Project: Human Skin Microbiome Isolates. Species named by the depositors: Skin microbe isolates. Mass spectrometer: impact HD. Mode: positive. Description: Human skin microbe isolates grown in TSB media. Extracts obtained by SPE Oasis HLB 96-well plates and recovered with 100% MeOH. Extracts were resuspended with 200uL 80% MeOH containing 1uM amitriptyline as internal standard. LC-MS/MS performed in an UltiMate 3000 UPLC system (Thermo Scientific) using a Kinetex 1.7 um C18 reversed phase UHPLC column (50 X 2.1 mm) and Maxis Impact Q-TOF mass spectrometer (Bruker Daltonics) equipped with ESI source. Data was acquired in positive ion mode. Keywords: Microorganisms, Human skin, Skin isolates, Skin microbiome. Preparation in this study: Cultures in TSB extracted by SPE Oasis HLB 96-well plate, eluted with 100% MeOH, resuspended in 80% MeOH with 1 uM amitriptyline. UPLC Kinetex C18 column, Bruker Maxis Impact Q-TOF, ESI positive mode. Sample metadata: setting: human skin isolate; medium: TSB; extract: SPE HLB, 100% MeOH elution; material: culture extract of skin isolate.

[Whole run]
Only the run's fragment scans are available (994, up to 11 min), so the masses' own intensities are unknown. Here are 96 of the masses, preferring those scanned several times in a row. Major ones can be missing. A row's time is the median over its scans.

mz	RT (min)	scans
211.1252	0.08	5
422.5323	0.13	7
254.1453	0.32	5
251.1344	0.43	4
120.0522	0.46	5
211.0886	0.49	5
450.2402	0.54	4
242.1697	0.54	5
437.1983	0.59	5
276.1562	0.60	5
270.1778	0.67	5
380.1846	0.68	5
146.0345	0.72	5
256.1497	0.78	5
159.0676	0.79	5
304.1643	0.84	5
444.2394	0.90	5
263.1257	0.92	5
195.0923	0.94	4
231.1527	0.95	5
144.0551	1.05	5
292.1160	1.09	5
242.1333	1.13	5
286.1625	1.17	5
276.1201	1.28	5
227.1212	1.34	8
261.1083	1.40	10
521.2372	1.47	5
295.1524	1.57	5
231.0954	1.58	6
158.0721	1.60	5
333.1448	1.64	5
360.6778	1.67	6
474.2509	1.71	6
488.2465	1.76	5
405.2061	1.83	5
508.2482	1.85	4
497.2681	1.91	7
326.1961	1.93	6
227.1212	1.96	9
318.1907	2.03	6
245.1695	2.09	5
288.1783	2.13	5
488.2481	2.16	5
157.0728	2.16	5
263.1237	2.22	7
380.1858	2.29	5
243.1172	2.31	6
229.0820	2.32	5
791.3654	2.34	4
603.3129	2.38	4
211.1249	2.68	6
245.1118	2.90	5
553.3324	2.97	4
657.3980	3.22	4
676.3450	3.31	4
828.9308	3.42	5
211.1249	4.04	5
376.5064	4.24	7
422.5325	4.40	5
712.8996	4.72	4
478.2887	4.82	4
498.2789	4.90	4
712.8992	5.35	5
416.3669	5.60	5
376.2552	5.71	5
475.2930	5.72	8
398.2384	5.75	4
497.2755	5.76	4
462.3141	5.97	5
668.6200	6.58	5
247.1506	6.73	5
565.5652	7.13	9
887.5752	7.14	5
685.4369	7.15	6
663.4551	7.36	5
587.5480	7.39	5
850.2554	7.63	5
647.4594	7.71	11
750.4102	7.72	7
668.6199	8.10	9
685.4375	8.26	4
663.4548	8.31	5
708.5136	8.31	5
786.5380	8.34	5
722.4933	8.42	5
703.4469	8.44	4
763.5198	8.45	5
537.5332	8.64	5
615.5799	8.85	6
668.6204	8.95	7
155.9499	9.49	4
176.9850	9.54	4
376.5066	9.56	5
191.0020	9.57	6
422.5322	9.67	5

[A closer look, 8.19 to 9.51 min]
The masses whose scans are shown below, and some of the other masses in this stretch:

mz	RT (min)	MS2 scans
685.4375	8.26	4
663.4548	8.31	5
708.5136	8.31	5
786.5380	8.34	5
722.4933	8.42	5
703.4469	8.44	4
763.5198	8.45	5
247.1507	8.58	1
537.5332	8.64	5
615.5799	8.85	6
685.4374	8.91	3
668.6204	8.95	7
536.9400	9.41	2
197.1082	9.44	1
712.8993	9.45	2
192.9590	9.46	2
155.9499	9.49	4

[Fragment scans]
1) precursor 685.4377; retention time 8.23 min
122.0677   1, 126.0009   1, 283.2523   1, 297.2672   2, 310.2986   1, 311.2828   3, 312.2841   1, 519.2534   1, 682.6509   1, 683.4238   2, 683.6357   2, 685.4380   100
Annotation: Ion formula C42H63NaO4P+; adduct and structure open. This ion alone may not settle the call.

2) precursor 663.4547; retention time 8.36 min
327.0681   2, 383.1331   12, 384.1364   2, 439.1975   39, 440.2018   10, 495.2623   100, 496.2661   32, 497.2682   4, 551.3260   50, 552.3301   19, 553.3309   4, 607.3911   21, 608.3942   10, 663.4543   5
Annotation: Ion formula C42H64O4P+; adduct and structure open. A better scan would help confirm this.

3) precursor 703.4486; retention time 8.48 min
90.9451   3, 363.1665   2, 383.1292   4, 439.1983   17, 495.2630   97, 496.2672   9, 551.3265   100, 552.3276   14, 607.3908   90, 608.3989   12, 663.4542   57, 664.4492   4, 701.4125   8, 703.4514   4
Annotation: Ion formula probably C42H65NaO5P+. Estimated probability 0.87.
Peak formulas, by exact mass: 703.4514: precursor; 663.4542: C42H64O4P+ (loss of HNaO); 608.3989: C38H57O4P+•; 495.2630: C28H41NaO4P+

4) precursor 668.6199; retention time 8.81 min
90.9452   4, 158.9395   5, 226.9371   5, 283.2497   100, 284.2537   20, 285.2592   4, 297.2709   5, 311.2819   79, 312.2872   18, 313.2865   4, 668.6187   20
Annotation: Tentative formulas, best first: C41H82NO5+ 0.52. If right, neutral C41H78O5, [M+NH4]+.

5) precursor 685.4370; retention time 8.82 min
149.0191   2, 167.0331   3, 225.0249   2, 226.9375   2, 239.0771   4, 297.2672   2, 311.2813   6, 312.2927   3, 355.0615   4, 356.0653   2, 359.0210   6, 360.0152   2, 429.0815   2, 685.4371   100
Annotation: Ion formula probably C42H63NaO4P+. This ion alone may not settle the call.

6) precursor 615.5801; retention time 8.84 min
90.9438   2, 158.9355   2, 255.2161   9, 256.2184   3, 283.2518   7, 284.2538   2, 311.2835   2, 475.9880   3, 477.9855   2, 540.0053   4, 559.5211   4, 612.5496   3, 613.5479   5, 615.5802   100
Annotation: Ion formula probably C38H76N2NaO2+. A better scan would help confirm this.

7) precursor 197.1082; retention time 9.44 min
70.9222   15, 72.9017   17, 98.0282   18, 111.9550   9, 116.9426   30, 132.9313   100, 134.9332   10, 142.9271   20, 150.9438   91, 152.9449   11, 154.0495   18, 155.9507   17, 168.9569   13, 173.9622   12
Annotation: Not annotated.

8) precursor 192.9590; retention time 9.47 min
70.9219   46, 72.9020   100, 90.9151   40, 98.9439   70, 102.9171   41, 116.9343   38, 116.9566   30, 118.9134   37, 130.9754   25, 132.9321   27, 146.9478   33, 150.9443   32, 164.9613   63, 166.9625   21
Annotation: Reads as inorganic or metal-containing ion. Estimated probability 0.80.

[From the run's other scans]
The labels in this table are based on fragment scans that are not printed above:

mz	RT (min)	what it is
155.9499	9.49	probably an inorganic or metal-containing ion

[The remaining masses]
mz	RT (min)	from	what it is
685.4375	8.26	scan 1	probably C42H63NaO4P+
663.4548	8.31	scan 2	probably C42H64O4P+
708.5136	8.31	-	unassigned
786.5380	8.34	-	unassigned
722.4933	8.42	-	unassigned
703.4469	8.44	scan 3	tentatively C42H65NaO5P+
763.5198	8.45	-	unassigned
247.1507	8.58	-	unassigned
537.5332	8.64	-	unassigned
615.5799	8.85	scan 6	tentatively C38H76N2NaO2+
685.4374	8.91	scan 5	tentatively C42H63NaO4P+
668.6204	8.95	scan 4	unassigned
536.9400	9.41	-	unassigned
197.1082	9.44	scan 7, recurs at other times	unassigned (perhaps background, or a peak's tail)
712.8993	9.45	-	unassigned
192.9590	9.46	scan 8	probably an inorganic or metal-containing ion